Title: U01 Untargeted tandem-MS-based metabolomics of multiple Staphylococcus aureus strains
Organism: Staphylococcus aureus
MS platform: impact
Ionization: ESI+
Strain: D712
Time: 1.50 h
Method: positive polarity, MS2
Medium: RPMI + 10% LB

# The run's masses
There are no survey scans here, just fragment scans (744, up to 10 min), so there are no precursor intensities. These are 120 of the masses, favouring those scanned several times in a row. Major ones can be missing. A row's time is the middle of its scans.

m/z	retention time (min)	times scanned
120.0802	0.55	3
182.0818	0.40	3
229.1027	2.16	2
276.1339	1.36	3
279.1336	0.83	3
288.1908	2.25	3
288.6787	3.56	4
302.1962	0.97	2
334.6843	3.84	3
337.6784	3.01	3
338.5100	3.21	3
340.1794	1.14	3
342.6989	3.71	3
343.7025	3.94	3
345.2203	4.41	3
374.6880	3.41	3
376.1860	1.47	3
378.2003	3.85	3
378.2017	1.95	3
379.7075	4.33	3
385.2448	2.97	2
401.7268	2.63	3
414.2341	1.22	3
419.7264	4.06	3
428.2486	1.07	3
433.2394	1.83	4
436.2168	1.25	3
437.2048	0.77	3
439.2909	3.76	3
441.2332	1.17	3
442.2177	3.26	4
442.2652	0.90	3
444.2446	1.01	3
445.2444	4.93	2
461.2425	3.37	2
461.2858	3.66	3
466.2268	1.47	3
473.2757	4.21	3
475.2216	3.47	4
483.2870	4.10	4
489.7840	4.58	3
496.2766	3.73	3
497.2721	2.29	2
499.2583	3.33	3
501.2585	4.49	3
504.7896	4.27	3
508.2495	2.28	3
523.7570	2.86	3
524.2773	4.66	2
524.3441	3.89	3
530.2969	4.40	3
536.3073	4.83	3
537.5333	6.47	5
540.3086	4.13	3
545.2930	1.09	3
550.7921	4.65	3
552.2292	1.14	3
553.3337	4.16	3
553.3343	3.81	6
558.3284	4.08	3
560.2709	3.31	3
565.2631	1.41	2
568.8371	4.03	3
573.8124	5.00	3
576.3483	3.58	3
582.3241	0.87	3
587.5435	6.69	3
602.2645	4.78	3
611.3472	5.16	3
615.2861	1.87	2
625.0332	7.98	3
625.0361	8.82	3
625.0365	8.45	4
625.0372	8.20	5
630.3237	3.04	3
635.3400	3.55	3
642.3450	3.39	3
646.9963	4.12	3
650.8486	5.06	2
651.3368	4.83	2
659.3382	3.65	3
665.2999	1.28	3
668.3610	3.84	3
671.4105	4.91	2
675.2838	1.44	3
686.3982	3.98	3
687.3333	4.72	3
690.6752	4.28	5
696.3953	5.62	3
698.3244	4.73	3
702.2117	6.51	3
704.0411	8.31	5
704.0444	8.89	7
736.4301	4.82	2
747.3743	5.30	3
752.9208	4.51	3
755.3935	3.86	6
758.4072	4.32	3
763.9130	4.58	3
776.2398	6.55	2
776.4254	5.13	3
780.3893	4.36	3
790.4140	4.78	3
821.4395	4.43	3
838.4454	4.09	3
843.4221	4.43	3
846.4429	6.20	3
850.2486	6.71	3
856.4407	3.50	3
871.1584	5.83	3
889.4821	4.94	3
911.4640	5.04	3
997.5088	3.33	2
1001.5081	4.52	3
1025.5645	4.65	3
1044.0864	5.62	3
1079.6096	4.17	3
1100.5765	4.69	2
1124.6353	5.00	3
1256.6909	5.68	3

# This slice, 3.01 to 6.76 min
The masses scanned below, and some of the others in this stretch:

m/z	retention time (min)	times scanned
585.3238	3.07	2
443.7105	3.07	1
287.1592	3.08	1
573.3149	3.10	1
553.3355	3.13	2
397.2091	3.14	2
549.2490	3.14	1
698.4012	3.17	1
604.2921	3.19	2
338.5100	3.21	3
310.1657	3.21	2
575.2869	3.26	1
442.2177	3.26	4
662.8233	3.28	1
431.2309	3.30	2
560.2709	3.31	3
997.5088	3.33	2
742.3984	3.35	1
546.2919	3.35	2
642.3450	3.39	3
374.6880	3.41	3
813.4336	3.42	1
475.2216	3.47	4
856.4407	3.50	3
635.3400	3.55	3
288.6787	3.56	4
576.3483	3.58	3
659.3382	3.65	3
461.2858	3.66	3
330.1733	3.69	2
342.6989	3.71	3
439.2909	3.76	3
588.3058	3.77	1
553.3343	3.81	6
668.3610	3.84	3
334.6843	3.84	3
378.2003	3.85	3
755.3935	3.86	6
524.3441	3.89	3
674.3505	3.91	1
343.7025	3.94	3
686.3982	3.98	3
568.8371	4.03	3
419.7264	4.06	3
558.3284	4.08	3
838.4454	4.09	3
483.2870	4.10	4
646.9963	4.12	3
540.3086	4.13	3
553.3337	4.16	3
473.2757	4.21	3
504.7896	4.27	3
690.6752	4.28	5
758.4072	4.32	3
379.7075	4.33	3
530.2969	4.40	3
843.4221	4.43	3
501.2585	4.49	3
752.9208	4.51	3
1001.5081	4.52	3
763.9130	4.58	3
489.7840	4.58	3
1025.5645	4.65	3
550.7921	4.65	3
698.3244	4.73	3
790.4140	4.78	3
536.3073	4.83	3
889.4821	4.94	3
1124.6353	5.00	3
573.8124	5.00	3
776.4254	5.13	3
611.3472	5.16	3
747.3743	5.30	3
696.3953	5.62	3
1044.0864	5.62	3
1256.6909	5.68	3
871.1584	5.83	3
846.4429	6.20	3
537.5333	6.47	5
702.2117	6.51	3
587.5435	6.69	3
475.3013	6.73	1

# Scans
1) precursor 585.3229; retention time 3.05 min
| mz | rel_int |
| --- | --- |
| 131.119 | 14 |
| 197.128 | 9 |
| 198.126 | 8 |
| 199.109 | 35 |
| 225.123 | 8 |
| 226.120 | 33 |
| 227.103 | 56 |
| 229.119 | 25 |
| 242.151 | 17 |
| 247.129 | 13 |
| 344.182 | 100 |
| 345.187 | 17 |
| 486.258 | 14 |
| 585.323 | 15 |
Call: C26H45N6O9+; most likely C26H44N6O9 as [M+H]+. No structure assigned. Estimated probability 1.00.
Peak assignments:
197.128 C10H17N2O2+
198.126 C14H16N+
225.123 C11H17N2O3+
226.120 C15H16NO+
585.323 precursor

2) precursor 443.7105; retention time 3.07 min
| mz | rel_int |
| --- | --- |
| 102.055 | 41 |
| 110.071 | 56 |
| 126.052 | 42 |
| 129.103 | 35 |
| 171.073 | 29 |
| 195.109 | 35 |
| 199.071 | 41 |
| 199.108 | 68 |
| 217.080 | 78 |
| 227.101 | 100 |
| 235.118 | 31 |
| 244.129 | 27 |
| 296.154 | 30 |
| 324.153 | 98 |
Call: Small ions: 129.103 C6H13N2O+, 102.055 C4H8NO2+. Formula: undetermined. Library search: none.

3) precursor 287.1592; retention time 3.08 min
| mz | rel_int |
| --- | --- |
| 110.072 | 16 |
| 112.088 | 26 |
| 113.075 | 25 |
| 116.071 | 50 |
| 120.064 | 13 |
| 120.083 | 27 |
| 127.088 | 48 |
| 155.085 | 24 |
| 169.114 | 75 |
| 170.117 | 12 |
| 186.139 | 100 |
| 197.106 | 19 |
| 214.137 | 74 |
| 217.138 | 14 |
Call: Small ions: 155.085 C12H11+, 120.064 C4H10NO3+, 116.071 C5H10NO2+. Formula: undetermined. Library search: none.

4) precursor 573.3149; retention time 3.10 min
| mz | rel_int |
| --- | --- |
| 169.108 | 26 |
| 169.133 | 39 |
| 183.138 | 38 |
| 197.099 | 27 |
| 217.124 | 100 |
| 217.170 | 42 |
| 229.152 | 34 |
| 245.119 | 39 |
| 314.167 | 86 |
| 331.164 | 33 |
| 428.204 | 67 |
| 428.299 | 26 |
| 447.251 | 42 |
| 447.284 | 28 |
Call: C27H41N8O6+; most likely C27H40N8O6 as [M+H]+. No structure assigned. This scan alone may not settle the call. Estimated probability 0.88.
Peak assignments:
169.108 C7H13N4O+
169.133 C9H17N2O+
183.138 C11H19O2+
217.170 C14H21N2+
314.167 C14H24N3O5+
447.251 C25H31N6O2+

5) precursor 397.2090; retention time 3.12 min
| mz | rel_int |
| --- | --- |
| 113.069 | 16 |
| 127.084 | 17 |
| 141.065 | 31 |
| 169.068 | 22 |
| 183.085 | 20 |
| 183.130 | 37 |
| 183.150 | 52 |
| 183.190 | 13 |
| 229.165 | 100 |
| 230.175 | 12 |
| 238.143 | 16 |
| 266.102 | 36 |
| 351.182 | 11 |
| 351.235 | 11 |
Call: Tentative composition C18H29N4O6+. This scan alone may not settle the call. Estimated probability 0.69.
Peak assignments:
141.065 C6H9N2O2+
229.165 C10H21N4O2+
230.175 C12H24NO3+
238.143 C13H20NO3+
266.102 C13H16NO5+

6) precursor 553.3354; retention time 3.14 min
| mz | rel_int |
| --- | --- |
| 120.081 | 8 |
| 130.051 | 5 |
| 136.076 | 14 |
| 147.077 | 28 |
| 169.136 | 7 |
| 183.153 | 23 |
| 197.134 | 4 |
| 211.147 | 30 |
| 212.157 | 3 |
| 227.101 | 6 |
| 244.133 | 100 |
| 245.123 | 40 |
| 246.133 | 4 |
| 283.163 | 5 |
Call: Tentatively CC(C)CC(N)C(=O)N1CCCC1C(=O)NC(C(=O)N1CCCC1C(=O)NC(CCC(N)=O)C(=O)O)C(C)C or a related isomer (C26H44N6O7, [M+H]+). Estimated probability 0.50.
Peak assignments:
120.081 C8H10N+
136.076 C8H10NO+
147.077 C5H11N2O3+
211.147 C16H19+
244.133 C15H18NO2+
245.123 C9H17N4O4+

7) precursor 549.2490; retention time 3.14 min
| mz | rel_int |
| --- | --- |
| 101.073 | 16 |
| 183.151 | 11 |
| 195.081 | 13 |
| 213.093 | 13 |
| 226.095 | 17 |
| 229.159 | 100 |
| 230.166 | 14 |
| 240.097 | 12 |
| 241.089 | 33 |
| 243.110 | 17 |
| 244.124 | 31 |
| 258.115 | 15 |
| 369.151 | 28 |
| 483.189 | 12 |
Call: Formula: undetermined. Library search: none.

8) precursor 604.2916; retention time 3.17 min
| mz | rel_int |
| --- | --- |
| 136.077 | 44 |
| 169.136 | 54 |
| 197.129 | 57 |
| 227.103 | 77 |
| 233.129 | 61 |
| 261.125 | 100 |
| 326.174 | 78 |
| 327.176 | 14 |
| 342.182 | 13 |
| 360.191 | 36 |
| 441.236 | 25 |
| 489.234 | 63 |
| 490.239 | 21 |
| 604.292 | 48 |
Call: [M+H]+ of C29H41N5O9; probably beta-casochemotide-1, CC(C)C(NC(=O)C1CCCN1C(=O)C(N)Cc1ccc(O)cc1)C(=O)NC(CCC(=O)O)C(=O)N1CCCC1C(=O)O or a near isomer. Estimated probability 0.74. Likely class: Polypeptides.
Peak assignments:
197.129 C10H17N2O2+
227.103 C10H15N2O4+
233.129 C13H17N2O2+
326.174 C20H24NO3+
342.182 C19H24N3O3+
489.234 C24H33N4O7+
604.292 precursor

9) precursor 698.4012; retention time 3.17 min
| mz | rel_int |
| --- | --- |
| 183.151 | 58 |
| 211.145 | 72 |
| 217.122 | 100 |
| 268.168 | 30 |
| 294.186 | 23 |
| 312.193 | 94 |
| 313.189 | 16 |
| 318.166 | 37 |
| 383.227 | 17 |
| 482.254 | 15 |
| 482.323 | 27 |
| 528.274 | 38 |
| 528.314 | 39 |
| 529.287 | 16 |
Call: Tentative composition C32H56N7O10+. This scan alone may not settle the call. Estimated probability 0.58.
Peak assignments:
217.122 C14H17O2+
268.168 C18H22NO+
313.189 C19H25N2O2+
482.254 C17H36N7O9+

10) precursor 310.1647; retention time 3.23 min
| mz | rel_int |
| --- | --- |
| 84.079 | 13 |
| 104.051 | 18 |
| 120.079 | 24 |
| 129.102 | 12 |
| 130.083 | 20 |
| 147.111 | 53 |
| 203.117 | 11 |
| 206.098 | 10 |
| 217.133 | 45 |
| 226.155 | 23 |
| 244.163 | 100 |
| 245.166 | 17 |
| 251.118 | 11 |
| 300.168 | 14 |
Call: Small ions: 147.111 C6H15N2O2+, 84.079 C5H10N+. Formula: undetermined. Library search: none.

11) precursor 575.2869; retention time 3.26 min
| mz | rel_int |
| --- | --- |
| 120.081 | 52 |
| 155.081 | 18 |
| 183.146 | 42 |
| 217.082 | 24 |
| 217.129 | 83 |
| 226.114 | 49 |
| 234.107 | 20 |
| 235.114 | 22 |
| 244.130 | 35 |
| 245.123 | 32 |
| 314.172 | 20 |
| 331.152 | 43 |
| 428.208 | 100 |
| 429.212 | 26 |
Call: Tentative composition C27H39N6O8+. This scan alone may not settle the call. Estimated probability 0.71.
Peak assignments:
120.081 C8H10N+
155.081 C7H11N2O2+
217.129 C8H17N4O3+
226.114 C5H16N5O5+
234.107 C8H16N3O5+
245.123 C9H17N4O4+
Possible structures for C27H38N6O8 [M+H]+ (probability):
NC(=O)CCC(NC(=O)C1CCCN1C(=O)C1CCCN1C(=O)C(N)Cc1ccccc1)C(=O)NC(CO)C(=O)O (0.11)
none of these (0.89)

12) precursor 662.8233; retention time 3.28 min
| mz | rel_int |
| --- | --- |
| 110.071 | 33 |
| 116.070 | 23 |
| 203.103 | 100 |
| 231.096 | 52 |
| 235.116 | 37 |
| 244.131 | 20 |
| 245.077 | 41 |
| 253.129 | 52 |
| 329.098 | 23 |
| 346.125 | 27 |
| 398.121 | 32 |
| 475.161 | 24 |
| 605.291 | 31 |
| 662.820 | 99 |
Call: Small ions: 116.070 C5H10NO2+. Formula: undetermined. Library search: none.

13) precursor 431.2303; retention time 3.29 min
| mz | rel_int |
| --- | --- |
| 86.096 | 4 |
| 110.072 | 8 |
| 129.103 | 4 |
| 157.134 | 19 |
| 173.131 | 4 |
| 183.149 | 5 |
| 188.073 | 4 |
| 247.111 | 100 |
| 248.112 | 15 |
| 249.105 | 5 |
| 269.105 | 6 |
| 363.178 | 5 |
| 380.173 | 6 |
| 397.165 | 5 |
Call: Tentatively CSCCC(NC(=O)C1CCCN1C(=O)C(CC(C)C)NC(=O)C(C)N)C(=O)O or a related isomer (C19H34N4O5S, [M+H]+). This scan alone may not settle the call. Estimated probability 0.51.
Peak assignments:
86.096 C5H12N+
129.103 C6H13N2O+
183.149 C10H19N2O+
188.073 C8H14NO2S+
247.111 C10H19N2O3S+
269.105 C11H17N4O2S+

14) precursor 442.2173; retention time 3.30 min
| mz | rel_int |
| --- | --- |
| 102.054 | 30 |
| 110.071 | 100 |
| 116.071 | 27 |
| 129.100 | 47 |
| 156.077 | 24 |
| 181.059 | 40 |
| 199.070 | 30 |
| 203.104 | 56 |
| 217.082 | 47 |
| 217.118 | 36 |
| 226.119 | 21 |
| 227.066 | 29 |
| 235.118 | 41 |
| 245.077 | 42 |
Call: Small ions: 116.071 C5H10NO2+, 102.054 C4H8NO2+. Formula: undetermined. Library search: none.

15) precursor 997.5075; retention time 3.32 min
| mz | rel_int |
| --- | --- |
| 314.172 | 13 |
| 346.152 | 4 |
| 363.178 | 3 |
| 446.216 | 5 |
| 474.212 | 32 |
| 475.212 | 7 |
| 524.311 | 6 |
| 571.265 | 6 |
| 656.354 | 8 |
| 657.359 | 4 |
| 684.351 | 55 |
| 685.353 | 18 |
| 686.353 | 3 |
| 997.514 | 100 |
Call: C46H69N12O13+; most likely C46H68N12O13 as [M+H]+. No structure assigned. Estimated probability 0.72.
Possible structures for C46H68N12O13 [M+H]+ (probability):
CC(C)CC(NC(=O)C1CCCN1C(=O)C(CCC(N)=O)NC(=O)C(Cc1cnc[nH]1)NC(=O)C1CCCN1C(=O)C1CCC(=O)N1)C(=O)N1CCCC1C(=O)N1CCCC1C(=O)NC(C(=O)O)C(C)O (in silico) (0.08)
CCC(C)C(NC(=O)C1CCCN1C(=O)C(CCC(N)=O)NC(=O)C(Cc1cnc[nH]1)NC(=O)C1CCCN1C(=O)C1CCC(=O)N1)C(=O)N1CCCC1C(=O)N1CCCC1C(=O)NC(C(=O)O)C(C)O (in silico) (0.03)
none of these (0.89)

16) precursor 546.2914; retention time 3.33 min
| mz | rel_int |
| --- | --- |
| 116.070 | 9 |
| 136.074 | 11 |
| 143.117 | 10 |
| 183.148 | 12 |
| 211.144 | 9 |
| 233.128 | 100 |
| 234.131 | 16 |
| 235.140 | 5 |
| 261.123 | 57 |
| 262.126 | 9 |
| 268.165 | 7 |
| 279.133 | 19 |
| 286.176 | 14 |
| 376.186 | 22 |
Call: Tentatively CC(N)C(=O)NC(C(=O)N1CCCC1C(=O)NC(Cc1ccc(O)cc1)C(=O)N1CCCC1C(=O)O)C(C)C or a related isomer (C27H39N5O7, [M+H]+). Estimated probability 0.63. Likely class: Polypeptides.
Peak assignments:
116.070 C5H10NO2+
136.074 C8H10NO+
143.117 C7H15N2O+
183.148 C10H19N2O+
211.144 C11H19N2O2+
233.128 C13H17N2O2+
261.123 C14H17N2O3+
268.165 C13H22N3O3+
279.133 C14H19N2O4+
286.176 C13H24N3O4+

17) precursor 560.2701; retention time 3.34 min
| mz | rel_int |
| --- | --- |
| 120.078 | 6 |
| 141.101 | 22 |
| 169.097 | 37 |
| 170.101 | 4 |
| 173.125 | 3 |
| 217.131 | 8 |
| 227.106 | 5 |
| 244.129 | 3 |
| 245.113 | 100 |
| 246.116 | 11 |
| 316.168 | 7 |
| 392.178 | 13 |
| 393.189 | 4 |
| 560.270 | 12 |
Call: [M+H]+ of C27H37N5O8; probably CC(N)C(=O)N1CCCC1C(=O)NC(Cc1ccccc1)C(=O)N1CCCC1C(=O)NC(CCC(=O)O)C(=O)O or a near isomer. Estimated probability 0.76. Likely class: Polypeptides.
Peak assignments:
141.101 C7H13N2O+
169.097 C8H13N2O2+
227.106 C15H15O2+
245.113 C10H17N2O5+
560.270 precursor

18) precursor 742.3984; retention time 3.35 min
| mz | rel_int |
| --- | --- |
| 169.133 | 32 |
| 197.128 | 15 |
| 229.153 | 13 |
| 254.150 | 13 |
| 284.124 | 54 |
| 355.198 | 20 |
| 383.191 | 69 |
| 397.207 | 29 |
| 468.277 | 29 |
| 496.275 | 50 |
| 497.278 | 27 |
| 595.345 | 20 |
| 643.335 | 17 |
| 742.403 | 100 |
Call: Formula: undetermined. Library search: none.

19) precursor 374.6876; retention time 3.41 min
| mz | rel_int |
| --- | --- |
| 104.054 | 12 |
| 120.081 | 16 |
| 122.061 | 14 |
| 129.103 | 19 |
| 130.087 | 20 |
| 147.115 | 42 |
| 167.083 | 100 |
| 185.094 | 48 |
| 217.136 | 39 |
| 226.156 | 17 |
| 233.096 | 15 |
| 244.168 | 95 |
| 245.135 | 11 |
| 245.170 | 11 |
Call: Small ions: 130.087 C6H12NO2+, 129.103 C6H13N2O+, 120.081 C8H10N+. Often a marker: 120.081 (phenylalanine immonium); isomers are possible. Formula: undetermined. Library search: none.

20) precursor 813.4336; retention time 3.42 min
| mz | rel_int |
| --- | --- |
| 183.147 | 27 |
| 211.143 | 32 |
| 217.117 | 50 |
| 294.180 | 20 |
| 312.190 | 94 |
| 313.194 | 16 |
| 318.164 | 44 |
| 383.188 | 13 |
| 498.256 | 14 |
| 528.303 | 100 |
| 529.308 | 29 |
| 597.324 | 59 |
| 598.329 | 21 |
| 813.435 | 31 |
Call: C36H61N8O13+; most likely C36H60N8O13 as [M+H]+. No structure assigned. Estimated probability 0.81.
Peak assignments:
183.147 C10H19N2O+
211.143 C11H19N2O2+
294.180 C15H24N3O3+
813.435 precursor

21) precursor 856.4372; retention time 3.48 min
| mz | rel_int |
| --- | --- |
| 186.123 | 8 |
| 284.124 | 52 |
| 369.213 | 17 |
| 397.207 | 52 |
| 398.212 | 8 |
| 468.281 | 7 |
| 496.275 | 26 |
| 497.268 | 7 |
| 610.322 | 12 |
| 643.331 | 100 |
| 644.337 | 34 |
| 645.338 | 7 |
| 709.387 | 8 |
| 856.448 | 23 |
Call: C37H62N9O14+; most likely C37H61N9O14 as [M+H]+. No structure assigned. Estimated probability 0.85.
Peak assignments:
186.123 C8H16N3O2+
Possible structures for C37H61N9O14 [M+H]+ (probability):
CCC(C)C(NC(=O)C(CCC(=O)O)NC(=O)CNC(=O)C1CCCN1C(=O)C(NC(=O)C(N)CC(N)=O)C(C)C)C(=O)NC(C(=O)NC(CCC(=O)O)C(=O)O)C(C)C (in silico) (0.07)
CC(C)CC(NC(=O)C(CCC(=O)O)NC(=O)CNC(=O)C1CCCN1C(=O)C(NC(=O)C(N)CC(N)=O)C(C)C)C(=O)NC(C(=O)NC(CCC(=O)O)C(=O)O)C(C)C (in silico) (0.04)
none of these (0.89)

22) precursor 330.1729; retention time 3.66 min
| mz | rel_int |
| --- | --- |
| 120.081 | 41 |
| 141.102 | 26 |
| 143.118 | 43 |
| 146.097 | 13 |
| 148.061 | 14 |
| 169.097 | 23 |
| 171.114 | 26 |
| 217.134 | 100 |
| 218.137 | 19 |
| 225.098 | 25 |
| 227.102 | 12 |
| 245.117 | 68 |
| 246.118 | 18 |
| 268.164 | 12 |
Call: Small ions: 143.118 C7H15N2O+, 120.081 C8H10N+. Often a marker: 120.081 (phenylalanine immonium); isomers are possible. Formula: undetermined. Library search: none.

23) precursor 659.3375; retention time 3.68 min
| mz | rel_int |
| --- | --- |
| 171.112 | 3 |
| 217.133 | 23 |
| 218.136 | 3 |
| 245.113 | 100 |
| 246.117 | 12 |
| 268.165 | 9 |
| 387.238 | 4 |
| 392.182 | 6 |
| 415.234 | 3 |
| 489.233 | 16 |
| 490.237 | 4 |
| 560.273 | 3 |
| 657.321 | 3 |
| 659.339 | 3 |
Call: [M+H]+ of C32H46N6O9; probably CC(NC(=O)C(N)C(C)C)C(=O)N1CCCC1C(=O)NC(Cc1ccccc1)C(=O)N1CCCC1C(=O)NC(CCC(=O)O)C(=O)O or a near isomer. Estimated probability 0.80.
Peak assignments:
217.133 C13H17N2O+
268.165 C13H22N3O3+
659.339 precursor

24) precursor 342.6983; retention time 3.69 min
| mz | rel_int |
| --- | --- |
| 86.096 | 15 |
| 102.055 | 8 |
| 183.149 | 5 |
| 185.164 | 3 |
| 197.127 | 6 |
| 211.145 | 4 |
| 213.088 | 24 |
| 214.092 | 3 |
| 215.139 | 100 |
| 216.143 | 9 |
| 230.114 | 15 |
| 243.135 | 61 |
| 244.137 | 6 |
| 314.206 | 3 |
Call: Small ions: 102.055 C4H8NO2+, 86.096 C5H12N+. Formula: undetermined. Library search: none.

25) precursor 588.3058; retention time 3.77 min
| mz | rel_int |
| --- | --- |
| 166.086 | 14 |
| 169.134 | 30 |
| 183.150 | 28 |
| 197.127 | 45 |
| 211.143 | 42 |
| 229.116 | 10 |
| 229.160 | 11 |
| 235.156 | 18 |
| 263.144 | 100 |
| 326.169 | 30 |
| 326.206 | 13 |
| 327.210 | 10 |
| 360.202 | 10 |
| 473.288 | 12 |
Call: C29H42N5O8+; most likely C29H41N5O8 as [M+H]+. No structure assigned. Estimated probability 0.75.
Peak assignments:
166.086 C9H12NO2+
169.134 C9H17N2O+
197.127 C10H17N2O2+
211.143 C11H19N2O2+
263.144 C19H19O+
326.169 C15H24N3O5+
326.206 C16H28N3O4+
Possible structures for C29H41N5O8 [M+H]+ (probability):
CC(C)C(NC(=O)C1CCCN1)C(=O)NC(CCC(=O)O)C(=O)N1CCCC1C(=O)NC(Cc1ccccc1)C(=O)O (0.11)
none of these (0.89)

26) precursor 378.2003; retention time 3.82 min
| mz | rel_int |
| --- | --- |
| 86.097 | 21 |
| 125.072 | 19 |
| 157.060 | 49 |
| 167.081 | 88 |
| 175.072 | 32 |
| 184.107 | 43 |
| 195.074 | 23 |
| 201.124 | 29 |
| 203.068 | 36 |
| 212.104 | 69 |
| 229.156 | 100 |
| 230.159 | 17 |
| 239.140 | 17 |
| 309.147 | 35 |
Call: Probably not a sample metabolite as such: magnesium adduct ion, MgC18H30N2O5+. Estimated probability 0.60.

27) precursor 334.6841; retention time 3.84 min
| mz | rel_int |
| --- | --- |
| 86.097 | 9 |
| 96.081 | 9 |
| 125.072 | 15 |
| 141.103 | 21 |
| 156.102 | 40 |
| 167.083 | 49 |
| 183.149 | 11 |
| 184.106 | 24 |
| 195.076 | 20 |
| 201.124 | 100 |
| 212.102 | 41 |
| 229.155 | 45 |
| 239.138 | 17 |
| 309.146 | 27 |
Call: Small ions: 125.072 C6H9N2O+, 96.081 C6H10N+, 86.097 C5H12N+. Formula: undetermined. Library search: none.

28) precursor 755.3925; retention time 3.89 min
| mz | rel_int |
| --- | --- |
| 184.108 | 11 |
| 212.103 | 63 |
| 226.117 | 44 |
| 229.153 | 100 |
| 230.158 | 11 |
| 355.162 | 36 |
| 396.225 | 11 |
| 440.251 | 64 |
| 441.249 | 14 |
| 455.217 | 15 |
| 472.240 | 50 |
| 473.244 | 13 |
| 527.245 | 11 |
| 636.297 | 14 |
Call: C33H55N8O12+; most likely C33H54N8O12 as [M+H]+. No structure assigned. Estimated probability 0.81.
Peak assignments:
184.108 C8H14N3O2+
226.117 C10H16N3O3+
229.153 C11H21N2O3+

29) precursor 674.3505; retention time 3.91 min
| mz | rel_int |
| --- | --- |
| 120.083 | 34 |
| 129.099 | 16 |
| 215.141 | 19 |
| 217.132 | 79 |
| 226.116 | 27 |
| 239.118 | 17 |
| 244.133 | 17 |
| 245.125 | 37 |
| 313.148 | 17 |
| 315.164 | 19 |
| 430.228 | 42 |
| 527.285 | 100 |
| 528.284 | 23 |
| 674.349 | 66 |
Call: Tentatively CC(C)C(NC(=O)C(CO)NC(=O)C(CCC(N)=O)NC(=O)C1CCCN1C(=O)C1CCCN1C(=O)C(N)Cc1ccccc1)C(=O)O or a related isomer (C32H47N7O9, [M+H]+). This scan alone may not settle the call. Estimated probability 0.68.
Peak assignments:
217.132 C13H17N2O+
239.118 C15H15N2O+
244.133 C15H18NO2+
527.285 C28H39N4O6+
528.284 C25H42N3O9+
674.349 precursor

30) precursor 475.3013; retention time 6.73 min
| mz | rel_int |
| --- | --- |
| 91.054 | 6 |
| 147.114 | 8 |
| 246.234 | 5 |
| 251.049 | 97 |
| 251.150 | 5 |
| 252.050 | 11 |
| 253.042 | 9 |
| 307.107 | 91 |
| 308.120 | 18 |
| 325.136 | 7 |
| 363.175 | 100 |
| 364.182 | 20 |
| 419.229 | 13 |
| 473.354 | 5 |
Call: C28H44O4P+; most likely C28H43O4P as [M+H]+. No structure assigned.

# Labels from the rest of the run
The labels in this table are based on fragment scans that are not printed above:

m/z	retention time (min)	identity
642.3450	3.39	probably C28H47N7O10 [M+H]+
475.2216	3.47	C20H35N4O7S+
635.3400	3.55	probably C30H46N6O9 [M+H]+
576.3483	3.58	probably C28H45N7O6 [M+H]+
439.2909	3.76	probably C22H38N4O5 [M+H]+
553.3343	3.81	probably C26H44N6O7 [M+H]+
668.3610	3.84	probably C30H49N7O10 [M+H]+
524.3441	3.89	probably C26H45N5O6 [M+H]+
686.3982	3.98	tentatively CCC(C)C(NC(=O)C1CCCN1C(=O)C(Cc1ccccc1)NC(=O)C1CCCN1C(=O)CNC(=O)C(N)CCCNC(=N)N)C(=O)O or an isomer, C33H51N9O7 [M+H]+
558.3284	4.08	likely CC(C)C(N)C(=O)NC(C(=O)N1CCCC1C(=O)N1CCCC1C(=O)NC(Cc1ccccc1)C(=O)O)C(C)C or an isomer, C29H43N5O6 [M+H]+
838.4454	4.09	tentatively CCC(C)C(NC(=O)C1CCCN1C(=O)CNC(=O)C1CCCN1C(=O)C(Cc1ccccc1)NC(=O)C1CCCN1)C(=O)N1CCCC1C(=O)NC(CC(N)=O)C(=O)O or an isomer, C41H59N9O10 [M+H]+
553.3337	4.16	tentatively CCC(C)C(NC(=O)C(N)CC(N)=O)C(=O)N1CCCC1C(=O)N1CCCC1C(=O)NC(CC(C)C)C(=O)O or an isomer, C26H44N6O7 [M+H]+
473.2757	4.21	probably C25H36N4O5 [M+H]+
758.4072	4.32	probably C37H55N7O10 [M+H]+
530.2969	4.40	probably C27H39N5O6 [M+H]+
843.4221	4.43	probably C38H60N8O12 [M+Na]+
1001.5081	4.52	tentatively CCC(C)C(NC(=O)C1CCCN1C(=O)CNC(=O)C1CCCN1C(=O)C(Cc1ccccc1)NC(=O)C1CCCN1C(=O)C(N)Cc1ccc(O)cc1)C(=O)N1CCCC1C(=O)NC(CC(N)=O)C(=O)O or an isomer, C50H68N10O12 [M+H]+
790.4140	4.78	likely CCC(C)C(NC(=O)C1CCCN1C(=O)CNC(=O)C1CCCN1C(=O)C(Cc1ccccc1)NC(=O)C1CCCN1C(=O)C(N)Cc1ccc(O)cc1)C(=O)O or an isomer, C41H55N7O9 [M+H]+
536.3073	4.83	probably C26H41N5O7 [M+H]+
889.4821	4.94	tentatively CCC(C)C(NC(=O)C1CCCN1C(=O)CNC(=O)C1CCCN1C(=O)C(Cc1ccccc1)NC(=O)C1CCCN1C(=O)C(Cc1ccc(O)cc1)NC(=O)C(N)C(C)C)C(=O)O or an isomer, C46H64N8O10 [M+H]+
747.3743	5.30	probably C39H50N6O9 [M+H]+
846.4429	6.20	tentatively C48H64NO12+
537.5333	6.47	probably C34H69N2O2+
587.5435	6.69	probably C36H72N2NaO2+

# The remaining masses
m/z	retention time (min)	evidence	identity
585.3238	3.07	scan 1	probably C26H44N6O9 [M+H]+
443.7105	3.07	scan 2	unknown
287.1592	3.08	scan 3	unknown
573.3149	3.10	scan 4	probably C27H40N8O6 [M+H]+
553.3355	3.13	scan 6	tentatively CC(C)CC(N)C(=O)N1CCCC1C(=O)NC(C(=O)N1CCCC1C(=O)NC(CCC(N)=O)C(=O)O)C(C)C or an isomer, C26H44N6O7 [M+H]+
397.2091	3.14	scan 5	tentatively C18H29N4O6+
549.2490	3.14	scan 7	unknown
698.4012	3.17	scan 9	tentatively C32H56N7O10+
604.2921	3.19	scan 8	likely beta-casochemotide-1 or an isomer, C29H41N5O9 [M+H]+
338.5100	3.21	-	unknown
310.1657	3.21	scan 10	unknown
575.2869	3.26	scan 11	tentatively C27H39N6O8+
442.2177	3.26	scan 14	unknown
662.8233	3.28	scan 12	unknown
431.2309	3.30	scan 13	tentatively CSCCC(NC(=O)C1CCCN1C(=O)C(CC(C)C)NC(=O)C(C)N)C(=O)O or an isomer, C19H34N4O5S [M+H]+
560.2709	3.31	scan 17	likely CC(N)C(=O)N1CCCC1C(=O)NC(Cc1ccccc1)C(=O)N1CCCC1C(=O)NC(CCC(=O)O)C(=O)O or an isomer, C27H37N5O8 [M+H]+
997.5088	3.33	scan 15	probably C46H68N12O13 [M+H]+
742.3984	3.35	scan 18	unknown
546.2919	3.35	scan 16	tentatively CC(N)C(=O)NC(C(=O)N1CCCC1C(=O)NC(Cc1ccc(O)cc1)C(=O)N1CCCC1C(=O)O)C(C)C or an isomer, C27H39N5O7 [M+H]+
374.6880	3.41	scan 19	unknown
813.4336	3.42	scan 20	probably C36H60N8O13 [M+H]+
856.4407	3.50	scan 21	probably C37H61N9O14 [M+H]+
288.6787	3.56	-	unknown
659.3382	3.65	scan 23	likely CC(NC(=O)C(N)C(C)C)C(=O)N1CCCC1C(=O)NC(Cc1ccccc1)C(=O)N1CCCC1C(=O)NC(CCC(=O)O)C(=O)O or an isomer, C32H46N6O9 [M+H]+
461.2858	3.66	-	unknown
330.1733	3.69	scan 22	unknown
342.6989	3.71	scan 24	unknown
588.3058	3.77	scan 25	probably C29H41N5O8 [M+H]+
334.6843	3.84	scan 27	unknown
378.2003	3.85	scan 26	probably a magnesium adduct ion
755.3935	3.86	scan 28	probably C33H54N8O12 [M+H]+
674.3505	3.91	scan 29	tentatively CC(C)C(NC(=O)C(CO)NC(=O)C(CCC(N)=O)NC(=O)C1CCCN1C(=O)C1CCCN1C(=O)C(N)Cc1ccccc1)C(=O)O or an isomer, C32H47N7O9 [M+H]+
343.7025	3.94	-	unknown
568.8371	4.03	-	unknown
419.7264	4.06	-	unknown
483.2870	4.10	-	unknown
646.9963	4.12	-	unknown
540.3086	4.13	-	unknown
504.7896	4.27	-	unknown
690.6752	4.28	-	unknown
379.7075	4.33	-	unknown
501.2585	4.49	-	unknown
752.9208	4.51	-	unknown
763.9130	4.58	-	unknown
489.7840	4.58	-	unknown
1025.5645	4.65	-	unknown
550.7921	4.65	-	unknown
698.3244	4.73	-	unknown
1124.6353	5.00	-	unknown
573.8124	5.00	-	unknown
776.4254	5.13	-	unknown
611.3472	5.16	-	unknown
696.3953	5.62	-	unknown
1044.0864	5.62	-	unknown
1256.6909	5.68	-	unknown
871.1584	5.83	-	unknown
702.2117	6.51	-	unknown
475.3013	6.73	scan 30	probably C28H43O4P [M+H]+